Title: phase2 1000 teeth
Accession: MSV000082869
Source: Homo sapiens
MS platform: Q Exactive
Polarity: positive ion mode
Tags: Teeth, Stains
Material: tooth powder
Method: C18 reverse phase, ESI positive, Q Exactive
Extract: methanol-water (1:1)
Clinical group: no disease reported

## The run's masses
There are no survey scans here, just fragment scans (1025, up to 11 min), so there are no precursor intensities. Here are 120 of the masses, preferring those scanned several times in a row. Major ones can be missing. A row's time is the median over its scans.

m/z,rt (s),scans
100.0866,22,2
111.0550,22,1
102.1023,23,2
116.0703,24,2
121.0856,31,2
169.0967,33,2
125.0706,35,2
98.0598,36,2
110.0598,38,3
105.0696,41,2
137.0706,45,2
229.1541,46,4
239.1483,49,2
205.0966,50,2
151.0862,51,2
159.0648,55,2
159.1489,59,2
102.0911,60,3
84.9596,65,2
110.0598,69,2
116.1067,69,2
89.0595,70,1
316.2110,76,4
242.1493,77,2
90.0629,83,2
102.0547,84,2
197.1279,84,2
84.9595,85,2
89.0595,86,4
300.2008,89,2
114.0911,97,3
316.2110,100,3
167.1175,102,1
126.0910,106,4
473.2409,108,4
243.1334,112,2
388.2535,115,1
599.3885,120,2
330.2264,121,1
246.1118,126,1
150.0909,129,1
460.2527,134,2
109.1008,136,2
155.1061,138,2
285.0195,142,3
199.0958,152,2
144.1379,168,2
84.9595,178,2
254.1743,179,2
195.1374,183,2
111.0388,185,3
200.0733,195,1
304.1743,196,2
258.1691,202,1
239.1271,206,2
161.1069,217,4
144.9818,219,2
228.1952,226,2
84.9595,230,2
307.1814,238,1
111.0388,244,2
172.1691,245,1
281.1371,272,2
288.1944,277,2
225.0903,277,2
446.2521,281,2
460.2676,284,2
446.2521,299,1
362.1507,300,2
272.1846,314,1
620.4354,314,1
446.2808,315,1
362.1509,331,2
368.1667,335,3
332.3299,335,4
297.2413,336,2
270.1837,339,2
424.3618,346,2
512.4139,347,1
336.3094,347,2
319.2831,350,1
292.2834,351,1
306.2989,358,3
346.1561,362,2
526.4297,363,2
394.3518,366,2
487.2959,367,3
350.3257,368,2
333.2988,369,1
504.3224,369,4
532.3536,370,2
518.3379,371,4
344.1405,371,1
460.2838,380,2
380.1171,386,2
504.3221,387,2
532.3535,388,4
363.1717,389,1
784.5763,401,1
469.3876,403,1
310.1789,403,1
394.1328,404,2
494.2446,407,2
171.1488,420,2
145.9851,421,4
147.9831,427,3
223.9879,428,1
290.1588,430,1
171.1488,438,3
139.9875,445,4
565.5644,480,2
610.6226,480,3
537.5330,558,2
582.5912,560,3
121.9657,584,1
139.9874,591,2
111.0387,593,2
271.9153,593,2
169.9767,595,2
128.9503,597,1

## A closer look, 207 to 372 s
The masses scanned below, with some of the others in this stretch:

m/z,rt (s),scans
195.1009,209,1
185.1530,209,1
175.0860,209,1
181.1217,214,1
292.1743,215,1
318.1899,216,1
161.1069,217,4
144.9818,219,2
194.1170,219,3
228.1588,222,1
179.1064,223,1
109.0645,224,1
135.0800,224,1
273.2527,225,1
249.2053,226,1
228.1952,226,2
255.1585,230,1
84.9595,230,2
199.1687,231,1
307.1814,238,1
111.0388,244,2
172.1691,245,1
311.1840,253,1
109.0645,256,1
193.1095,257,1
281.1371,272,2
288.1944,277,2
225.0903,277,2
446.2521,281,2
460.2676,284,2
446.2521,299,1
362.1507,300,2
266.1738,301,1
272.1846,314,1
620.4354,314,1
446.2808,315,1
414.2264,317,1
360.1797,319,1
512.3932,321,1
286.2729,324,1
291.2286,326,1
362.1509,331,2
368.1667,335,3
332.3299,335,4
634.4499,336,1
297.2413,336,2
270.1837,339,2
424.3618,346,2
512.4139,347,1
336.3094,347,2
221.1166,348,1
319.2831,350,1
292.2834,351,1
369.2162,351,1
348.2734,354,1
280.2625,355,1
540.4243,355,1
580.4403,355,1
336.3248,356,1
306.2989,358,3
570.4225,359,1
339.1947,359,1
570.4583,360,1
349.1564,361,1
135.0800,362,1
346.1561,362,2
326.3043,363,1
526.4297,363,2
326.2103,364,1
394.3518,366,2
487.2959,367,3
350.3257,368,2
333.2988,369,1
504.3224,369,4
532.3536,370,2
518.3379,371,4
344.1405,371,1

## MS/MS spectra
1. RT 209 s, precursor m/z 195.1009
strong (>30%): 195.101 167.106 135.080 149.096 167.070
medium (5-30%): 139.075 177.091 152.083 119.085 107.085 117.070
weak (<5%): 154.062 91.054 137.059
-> Ion C11H15O3+, likely [M+H]+ of C11H14O3; structure open.
Peak assignments:
  195.101 C11H15O3+ (precursor)
  177.091 C11H13O2+
  167.106 C10H15O2+
  167.070 C9H11O3+
  152.083 C9H12O2+•
  149.096 C10H13O+
  139.075 C8H11O2+
  137.059 C8H9O2+
  135.080 C9H11O+
  119.085 C9H11+
  117.070 C9H9+
  107.085 C8H11+
  91.054 C7H7+

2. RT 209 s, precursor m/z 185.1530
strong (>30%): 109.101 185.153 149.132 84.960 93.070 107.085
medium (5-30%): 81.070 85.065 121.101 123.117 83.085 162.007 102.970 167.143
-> Ion C11H21O2+, likely [M+H]+ of C11H20O2; structure open.
Peak assignments:
  185.153 C11H21O2+ (precursor)
  167.143 C11H19O+
  149.132 C11H17+
  123.117 C9H15+
  121.101 C9H13+
  109.101 C8H13+
  107.085 C8H11+
  93.070 C7H9+
  85.065 C5H9O+
  83.085 C6H11+
  81.070 C6H9+

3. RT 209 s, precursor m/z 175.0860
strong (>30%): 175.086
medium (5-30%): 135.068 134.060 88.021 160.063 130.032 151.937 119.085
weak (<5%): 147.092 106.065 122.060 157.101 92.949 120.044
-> Ion formula C10H11N2O+; adduct and structure open.
Peak assignments:
  175.086 C10H11N2O+ (precursor)
  160.063 C9H8N2O+•
  147.092 C9H11N2+
  135.068 C8H9NO+•
  134.060 C8H8NO+
  122.060 C7H8NO+
  120.044 C7H6NO+
  119.085 C9H11+
  106.065 C7H8N+

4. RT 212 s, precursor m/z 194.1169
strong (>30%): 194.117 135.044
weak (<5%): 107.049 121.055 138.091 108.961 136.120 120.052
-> Ion formula C11H16NO2+; adduct and structure open.
Peak assignments:
  194.117 C11H16NO2+ (precursor)
  135.044 C8H7O2+
  107.049 C7H7O+

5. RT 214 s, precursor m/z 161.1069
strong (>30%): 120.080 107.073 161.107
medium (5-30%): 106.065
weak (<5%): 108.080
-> Ion formula C10H13N2+; adduct and structure open. Likely class: Organonitrogen compounds.
Peak assignments:
  161.107 C10H13N2+ (precursor)
  120.080 C8H10N+
  107.073 C7H9N+•
  106.065 C7H8N+

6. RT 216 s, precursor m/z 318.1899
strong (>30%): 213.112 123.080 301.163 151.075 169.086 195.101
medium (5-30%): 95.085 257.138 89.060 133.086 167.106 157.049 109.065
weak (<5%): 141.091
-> Ion C15H28NO6+, likely [M+NH4]+ of C15H24O6; structure open.
Peak assignments:
  301.163 C15H25O6+
  257.138 C13H21O5+
  213.112 C11H17O4+
  169.086 C9H13O3+
  167.106 C10H15O2+
  157.049 C7H9O4+
  151.075 C9H11O2+
  133.086 C6H13O3+
  123.080 C8H11O+
  109.065 C7H9O+
  95.085 C7H11+
  89.060 C4H9O2+

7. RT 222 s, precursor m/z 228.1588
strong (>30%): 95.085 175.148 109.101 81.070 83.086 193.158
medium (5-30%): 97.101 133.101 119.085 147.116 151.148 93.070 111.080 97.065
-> Ion formula C12H22NO3+; adduct and structure open.
Peak assignments:
  151.148 C11H19+
  147.116 C11H15+
  133.101 C10H13+
  119.085 C9H11+
  111.080 C7H11O+
  109.101 C8H13+
  97.101 C7H13+
  97.065 C6H9O+
  95.085 C7H11+
  93.070 C7H9+
  83.086 C6H11+
  81.070 C6H9+

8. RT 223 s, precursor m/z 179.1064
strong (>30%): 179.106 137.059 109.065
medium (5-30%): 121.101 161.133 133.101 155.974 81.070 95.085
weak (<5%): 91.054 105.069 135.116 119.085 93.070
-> Ion formula C11H15O2+; adduct and structure open.
Peak assignments:
  179.106 C11H15O2+ (precursor)
  137.059 C8H9O2+
  135.116 C10H15+
  133.101 C10H13+
  121.101 C9H13+
  119.085 C9H11+
  109.065 C7H9O+
  105.069 C8H9+
  95.085 C7H11+
  93.070 C7H9+
  91.054 C7H7+
  81.070 C6H9+

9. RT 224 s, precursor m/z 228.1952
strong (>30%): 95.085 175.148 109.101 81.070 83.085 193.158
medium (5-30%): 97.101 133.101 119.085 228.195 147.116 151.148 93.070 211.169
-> Ion formula C13H26NO2+; adduct and structure open. Likely class: Fatty Acyls.
Peak assignments:
  228.195 C13H26NO2+ (precursor)
  211.169 C13H23O2+
  193.158 C13H21O+
  175.148 C13H19+
  151.148 C11H19+
  147.116 C11H15+
  133.101 C10H13+
  119.085 C9H11+
  109.101 C8H13+
  97.101 C7H13+
  95.085 C7H11+
  93.070 C7H9+
  83.085 C6H11+
  81.070 C6H9+

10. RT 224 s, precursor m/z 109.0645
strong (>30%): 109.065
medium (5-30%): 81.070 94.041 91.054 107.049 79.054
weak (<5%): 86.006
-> Ion formula C7H9O+; adduct and structure open. Likely class: Phenols.
Peak assignments:
  109.065 C7H9O+ (precursor)
  94.041 C6H6O+•
  91.054 C7H7+
  81.070 C6H9+
  79.054 C6H7+

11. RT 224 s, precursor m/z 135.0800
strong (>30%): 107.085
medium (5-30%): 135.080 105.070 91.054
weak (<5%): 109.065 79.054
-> Ion formula C9H11O+; adduct and structure open. Likely class: Benzene and substituted derivatives.
Peak assignments:
  135.080 C9H11O+ (precursor)
  107.085 C8H11+
  105.070 C8H9+
  91.054 C7H7+

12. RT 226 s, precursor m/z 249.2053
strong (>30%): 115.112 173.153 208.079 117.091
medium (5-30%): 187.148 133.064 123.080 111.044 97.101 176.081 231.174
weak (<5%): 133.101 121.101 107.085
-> Ion C13H29O4+, likely [M+H]+ of C13H28O4; structure open. Likely class: Organooxygen compounds.
Structure candidates for C13H28O4 [M+H]+, most likely first:
  Tri(propylene glycol) butyl ether, CCCCOCC(C)OCC(C)OCC(C)O 18%
  2-[2-(2-butoxypropoxy)propoxy]propan-1-ol, CCCCOC(C)COC(C)COC(C)CO 5%
  3-[3-(3-butoxypropoxy)propoxy]propan-1-ol, CCCCOCCCOCCCOCCCO 4%
  other 73%
Peak assignments:
  173.153 C10H21O2+
  133.101 C10H13+
  123.080 C8H11O+
  121.101 C9H13+
  117.091 C6H13O2+
  115.112 C7H15O+
  97.101 C7H13+

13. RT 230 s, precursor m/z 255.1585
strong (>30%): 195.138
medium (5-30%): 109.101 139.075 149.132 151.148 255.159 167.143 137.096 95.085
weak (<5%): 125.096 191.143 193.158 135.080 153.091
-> Ion formula C14H23O4+; adduct and structure open.
Peak assignments:
  255.159 C14H23O4+ (precursor)
  195.138 C12H19O2+
  191.143 C13H19O+
  167.143 C11H19O+
  151.148 C11H19+
  149.132 C11H17+
  139.075 C8H11O2+
  137.096 C9H13O+
  125.096 C8H13O+
  109.101 C8H13+
  95.085 C7H11+

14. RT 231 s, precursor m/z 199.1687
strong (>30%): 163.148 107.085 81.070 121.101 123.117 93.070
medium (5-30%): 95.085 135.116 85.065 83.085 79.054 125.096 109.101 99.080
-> Ion C12H23O2+, likely [M+H]+ of C12H22O2; structure open.
Peak assignments:
  163.148 C12H19+
  135.116 C10H15+
  125.096 C8H13O+
  123.117 C9H15+
  121.101 C9H13+
  109.101 C8H13+
  107.085 C8H11+
  99.080 C6H11O+
  95.085 C7H11+
  93.070 C7H9+
  85.065 C5H9O+
  83.085 C6H11+
  81.070 C6H9+
  79.054 C6H7+

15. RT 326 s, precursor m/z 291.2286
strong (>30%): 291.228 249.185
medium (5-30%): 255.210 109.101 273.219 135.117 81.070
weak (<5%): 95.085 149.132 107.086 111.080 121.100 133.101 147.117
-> Neutral losses: H2O to 273.219. By mass alone: 111.080 C7H11O+, 109.101 C8H13+, 95.085 C7H11+, 81.070 C6H9+. No formula scored well. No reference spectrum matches.

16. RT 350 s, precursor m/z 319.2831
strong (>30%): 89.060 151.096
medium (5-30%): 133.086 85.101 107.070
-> [M+H]+ of Triethylene Glycol Monododecyl Ether (C18H38O4); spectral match. CCCCCCCCCCCCOCCOCCOCCO Chain isomers are possible.
Peak assignments:
  151.096 C6H15O4+
  107.070 C4H11O3+
  85.101 C6H13+

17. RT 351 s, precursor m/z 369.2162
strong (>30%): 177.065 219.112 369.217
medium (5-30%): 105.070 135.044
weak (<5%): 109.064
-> Ion C22H29N2O3+, likely [M+H]+ of C22H28N2O3; structure open.
Peak assignments:
  369.217 C22H29N2O3+ (precursor)
  219.112 C12H15N2O2+
  177.065 C9H9N2O2+
  135.044 C8H7O2+
  105.070 C8H9+

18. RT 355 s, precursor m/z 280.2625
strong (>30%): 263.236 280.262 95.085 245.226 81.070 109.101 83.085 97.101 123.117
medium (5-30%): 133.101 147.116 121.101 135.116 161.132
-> Ion formula C18H34NO+; adduct and structure open. Likely class: Fatty Acyls.
Peak assignments:
  280.262 C18H34NO+ (precursor)
  263.236 C18H31O+
  245.226 C18H29+
  147.116 C11H15+
  135.116 C10H15+
  133.101 C10H13+
  123.117 C9H15+
  121.101 C9H13+
  109.101 C8H13+
  97.101 C7H13+
  95.085 C7H11+
  83.085 C6H11+
  81.070 C6H9+

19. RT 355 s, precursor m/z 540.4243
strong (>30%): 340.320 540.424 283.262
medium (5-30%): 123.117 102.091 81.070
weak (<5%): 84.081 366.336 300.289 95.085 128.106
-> Ion formula C31H58NO6+; adduct and structure open. Likely class: Fatty Acyls.
Peak assignments:
  540.424 C31H58NO6+ (precursor)
  366.336 C23H44NO2+
  340.320 C21H42NO2+
  283.262 C18H35O2+
  123.117 C9H15+
  102.091 C5H12NO+
  84.081 C5H10N+
  81.070 C6H9+

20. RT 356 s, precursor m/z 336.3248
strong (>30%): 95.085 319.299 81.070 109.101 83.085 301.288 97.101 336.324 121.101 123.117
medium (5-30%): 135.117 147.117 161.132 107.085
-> Ion C22H42NO+, likely [M+H]+ of C22H41NO; structure open.
Peak assignments:
  336.324 C22H42NO+ (precursor)
  319.299 C22H39O+
  301.288 C22H37+
  161.132 C12H17+
  147.117 C11H15+
  135.117 C10H15+
  123.117 C9H15+
  121.101 C9H13+
  109.101 C8H13+
  107.085 C8H11+
  97.101 C7H13+
  95.085 C7H11+
  83.085 C6H11+
  81.070 C6H9+

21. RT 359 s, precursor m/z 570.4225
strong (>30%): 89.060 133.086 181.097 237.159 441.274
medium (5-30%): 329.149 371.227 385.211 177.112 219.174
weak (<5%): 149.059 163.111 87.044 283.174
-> [M+NH4]+ of C34H52N2O4: Antioxidant 1024, CC(C)(C)c1cc(CCC(=O)NNC(=O)CCc2cc(C(C)(C)C)c(O)c(C(C)(C)C)c2)cc(C(C)(C)C)c1O.
Structure candidates for C34H52N2O4 [M+NH4]+, most likely first:
  Antioxidant 1024, CC(C)(C)c1cc(CCC(=O)NNC(=O)CCc2cc(C(C)(C)C)c(O)c(C(C)(C)C)c2)cc(C(C)(C)C)c1O 92%
  other 8%
Peak assignments:
  441.274 C26H37N2O4+
  385.211 C22H29N2O4+
  329.149 C18H21N2O4+
  237.159 C13H21N2O2+
  219.174 C15H23O+
  181.097 C9H13N2O2+
  163.111 C11H15O+
  149.059 C9H9O2+

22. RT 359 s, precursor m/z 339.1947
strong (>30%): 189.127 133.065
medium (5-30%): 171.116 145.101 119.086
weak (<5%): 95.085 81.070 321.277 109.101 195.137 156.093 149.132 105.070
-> Ion formula probably C22H27O3+.
Peak assignments:
  189.127 C13H17O+
  171.116 C13H15+
  145.101 C11H13+
  133.065 C9H9O+
  119.086 C9H11+
  95.085 C7H11+

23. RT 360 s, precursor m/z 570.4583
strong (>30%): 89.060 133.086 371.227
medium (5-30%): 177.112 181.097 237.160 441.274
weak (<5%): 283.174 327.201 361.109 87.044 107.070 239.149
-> Ion C29H64NO9+, likely [M+NH4]+ of C29H60O9; structure open. Likely class: Organooxygen compounds.
Structure candidates for C29H60O9 [M+NH4]+, most likely first:
  CCCCCCCCCCCC(C)OCCOCCOCCOCCOCCOCCOCCOCCO 26%
  CCCCCCCCCCCCCOCCOCCOCCOCCOCCOCCOCCOCCO 14%
  CCCCCCCCCCC(CC)OCCOCCOCCOCCOCCOCCOCCOCCO (in silico) 4%
  CCCCCCC(CCCCCC)OCCOCCOCCOCCOCCOCCOCCOCCO (in silico) 3%
  other 53%
Peak assignments:
  371.227 C16H35O9+
  283.174 C12H27O7+
  177.112 C8H17O4+
  133.086 C6H13O3+
  89.060 C4H9O2+

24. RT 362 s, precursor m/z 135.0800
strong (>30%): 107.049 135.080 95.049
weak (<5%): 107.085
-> Ion formula C9H11O+; adduct and structure open.
Peak assignments:
  135.080 C9H11O+ (precursor)
  107.085 C8H11+
  107.049 C7H7O+
  95.049 C6H7O+

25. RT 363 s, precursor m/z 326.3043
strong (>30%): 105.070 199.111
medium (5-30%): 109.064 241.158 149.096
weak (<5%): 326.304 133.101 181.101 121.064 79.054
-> Ion formula C20H40NO2+; adduct and structure open.
Peak assignments:
  326.304 C20H40NO2+ (precursor)
  149.096 C10H13O+
  109.064 C7H9O+
  105.070 C8H9+

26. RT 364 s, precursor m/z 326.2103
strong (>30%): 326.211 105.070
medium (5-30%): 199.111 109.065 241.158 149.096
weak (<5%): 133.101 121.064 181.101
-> Ion formula C21H28NO2+; adduct and structure open.
Peak assignments:
  326.211 C21H28NO2+ (precursor)
  241.158 C17H21O+
  199.111 C14H15O+
  149.096 C10H13O+
  109.065 C7H9O+
  105.070 C8H9+

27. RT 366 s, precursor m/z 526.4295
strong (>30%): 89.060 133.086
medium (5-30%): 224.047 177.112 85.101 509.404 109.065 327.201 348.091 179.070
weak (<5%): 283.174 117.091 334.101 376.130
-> Ion C27H60NO8+, likely [M+NH4]+ of C27H56O8; structure open. Likely class: Organooxygen compounds.
Structure candidates for C27H56O8 [M+NH4]+, most likely first:
  CCCCCCCCCCCCCOCCOCCOCCOCCOCCOCCOCCO 19%
  CCCCCCCCCCCC(C)OCCOCCOCCOCCOCCOCCOCCO (in silico) 10%
  other 71%
Peak assignments:
  509.404 C27H57O8+
  327.201 C14H31O8+
  179.070 C10H11O3+
  109.065 C7H9O+
  85.101 C6H13+

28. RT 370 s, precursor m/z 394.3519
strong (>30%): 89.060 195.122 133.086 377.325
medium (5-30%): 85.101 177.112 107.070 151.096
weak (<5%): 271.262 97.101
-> Ion C21H48NO5+, likely [M+NH4]+ of C21H44O5; structure open.
Structure candidates for C21H44O5 [M+NH4]+, most likely first:
  2-[2-[2-(2-tridecoxyethoxy)ethoxy]ethoxy]ethanol, CCCCCCCCCCCCCOCCOCCOCCOCCO 13%
  2-[2-[2-(2-tridecan-7-yloxyethoxy)ethoxy]ethoxy]ethanol, CCCCCCC(CCCCCC)OCCOCCOCCOCCO 6%
  CCCCCCCCCCCC(C)OCCOCCOCCOCCO (in silico) 4%
  other 77%
Peak assignments:
  377.325 C21H45O5+
  195.122 C8H19O5+
  151.096 C6H15O4+
  107.070 C4H11O3+
  85.101 C6H13+

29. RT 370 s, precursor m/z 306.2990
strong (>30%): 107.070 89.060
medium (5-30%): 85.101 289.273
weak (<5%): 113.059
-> Ion C17H40NO3+, likely [M+NH4]+ of C17H36O3; structure open. Likely class: Organooxygen compounds.
Structure candidates for C17H36O3 [M+NH4]+, most likely first:
  2-(2-tridecoxyethoxy)ethanol, CCCCCCCCCCCCCOCCOCCO 16%
  2-[2-(11-methyldodecoxy)ethoxy]ethanol, CC(C)CCCCCCCCCCOCCOCCO 8%
  CCC(C)CCCCCCCCCOCCOCCO (in silico) 3%
  other 73%
Peak assignments:
  289.273 C17H37O3+
  107.070 C4H11O3+
  85.101 C6H13+

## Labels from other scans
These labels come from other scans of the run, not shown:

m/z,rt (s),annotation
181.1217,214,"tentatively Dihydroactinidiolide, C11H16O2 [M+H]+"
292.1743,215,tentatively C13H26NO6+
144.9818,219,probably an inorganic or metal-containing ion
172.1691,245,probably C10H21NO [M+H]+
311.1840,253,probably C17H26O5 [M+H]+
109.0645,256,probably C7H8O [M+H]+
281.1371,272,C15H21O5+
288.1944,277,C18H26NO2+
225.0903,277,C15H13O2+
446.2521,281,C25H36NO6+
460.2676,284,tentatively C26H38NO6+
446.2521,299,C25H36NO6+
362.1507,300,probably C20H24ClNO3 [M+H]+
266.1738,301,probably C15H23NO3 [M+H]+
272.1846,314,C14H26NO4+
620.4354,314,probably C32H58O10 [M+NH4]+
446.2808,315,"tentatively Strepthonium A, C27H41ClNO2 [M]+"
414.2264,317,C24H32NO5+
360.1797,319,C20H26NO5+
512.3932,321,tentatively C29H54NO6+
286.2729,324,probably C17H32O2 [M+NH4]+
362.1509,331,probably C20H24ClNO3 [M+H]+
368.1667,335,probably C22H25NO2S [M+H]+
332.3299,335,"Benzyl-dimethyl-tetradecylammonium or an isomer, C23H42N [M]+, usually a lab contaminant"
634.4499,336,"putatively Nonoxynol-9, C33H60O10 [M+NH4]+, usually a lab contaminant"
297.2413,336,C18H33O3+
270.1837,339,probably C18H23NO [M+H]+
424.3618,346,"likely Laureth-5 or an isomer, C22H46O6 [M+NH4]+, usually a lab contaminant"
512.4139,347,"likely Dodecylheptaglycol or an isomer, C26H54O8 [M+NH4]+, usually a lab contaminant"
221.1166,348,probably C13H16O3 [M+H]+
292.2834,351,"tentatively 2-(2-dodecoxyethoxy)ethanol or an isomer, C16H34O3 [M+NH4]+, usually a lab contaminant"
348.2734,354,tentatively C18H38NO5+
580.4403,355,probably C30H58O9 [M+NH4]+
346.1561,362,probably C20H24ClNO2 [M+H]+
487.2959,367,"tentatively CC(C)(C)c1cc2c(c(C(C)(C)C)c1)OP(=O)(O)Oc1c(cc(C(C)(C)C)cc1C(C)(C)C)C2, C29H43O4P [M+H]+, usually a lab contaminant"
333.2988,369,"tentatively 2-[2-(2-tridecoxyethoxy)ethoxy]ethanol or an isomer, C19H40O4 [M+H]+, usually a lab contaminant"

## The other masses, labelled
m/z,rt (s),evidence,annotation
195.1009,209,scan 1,probably C11H14O3 [M+H]+
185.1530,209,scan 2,probably C11H20O2 [M+H]+
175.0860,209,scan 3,C10H11N2O+
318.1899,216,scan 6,probably C15H24O6 [M+NH4]+
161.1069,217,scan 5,C10H13N2+
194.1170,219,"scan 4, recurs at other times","C11H16NO2+ (perhaps background, or a peak's tail)"
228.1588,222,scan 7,C12H22NO3+
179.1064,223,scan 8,C11H15O2+
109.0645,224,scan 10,C7H9O+
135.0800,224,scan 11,C9H11O+
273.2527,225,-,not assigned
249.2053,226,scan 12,probably C13H28O4 [M+H]+
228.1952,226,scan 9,C13H26NO2+
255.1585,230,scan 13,C14H23O4+
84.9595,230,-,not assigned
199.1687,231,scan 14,probably C12H22O2 [M+H]+
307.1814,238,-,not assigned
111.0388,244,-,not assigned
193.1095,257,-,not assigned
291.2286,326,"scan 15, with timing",probably [M+Na]+ of the molecule that gives 286.2729 (C17H32O2)
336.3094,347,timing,"probably [M+NH4]+ of the molecule that gives 319.2831 (putatively Triethylene Glycol Monododecyl Ether or an isomer), usually a lab contaminant"
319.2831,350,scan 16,"putatively Triethylene Glycol Monododecyl Ether or an isomer, C18H38O4 [M+H]+, usually a lab contaminant"
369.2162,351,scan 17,probably C22H28N2O3 [M+H]+
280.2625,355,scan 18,C18H34NO+
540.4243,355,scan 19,C31H58NO6+
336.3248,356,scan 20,probably C22H41NO [M+H]+
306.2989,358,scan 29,"probably C17H36O3 [M+NH4]+, in a PEG-type series, so probably a contaminant"
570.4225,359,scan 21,"Antioxidant 1024, C34H52N2O4 [M+NH4]+, usually a lab contaminant"
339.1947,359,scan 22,tentatively C22H27O3+
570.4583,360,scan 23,probably C29H60O9 [M+NH4]+
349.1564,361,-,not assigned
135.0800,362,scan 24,C9H11O+
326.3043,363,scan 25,C20H40NO2+
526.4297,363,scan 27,"probably C27H56O8 [M+NH4]+, in a PEG-type series, so probably a contaminant"
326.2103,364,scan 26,C21H28NO2+
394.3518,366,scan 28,"probably C21H44O5 [M+NH4]+, in a PEG-type series, so probably a contaminant"
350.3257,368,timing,"probably [M+NH4]+ of the molecule that gives 333.2988 (tentatively 2-[2-(2-tridecoxyethoxy)ethoxy]ethanol or an isomer), usually a lab contaminant"
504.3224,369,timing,"probably [M+NH4]+ of the molecule that gives 487.2959 (C29H43O4P), usually a lab contaminant"
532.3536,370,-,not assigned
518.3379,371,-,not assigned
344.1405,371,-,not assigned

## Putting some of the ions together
- At 324 s, 2 masses probably come from one molecule, C17H32O2: 286.2729 [M+NH4]+ and 291.2286 [M+Na]+.
- At 350 s, 2 masses probably come from one molecule, putatively Triethylene Glycol Monododecyl Ether or an isomer (C18H38O4), usually a lab contaminant: 319.2831 [M+H]+ and 336.3094 [M+NH4]+.
- At 367 s, 2 masses probably come from one molecule, tentatively CC(C)(C)c1cc2c(c(C(C)(C)C)c1)OP(=O)(O)Oc1c(cc(C(C)(C)C)cc1C(C)(C)C)C2 (C29H43O4P), usually a lab contaminant: 487.2959 [M+H]+ and 504.3224 [M+NH4]+.
- At 369 s, 2 masses probably come from one molecule, tentatively 2-[2-(2-tridecoxyethoxy)ethoxy]ethanol or an isomer (C19H40O4), usually a lab contaminant: 333.2988 [M+H]+ and 350.3257 [M+NH4]+.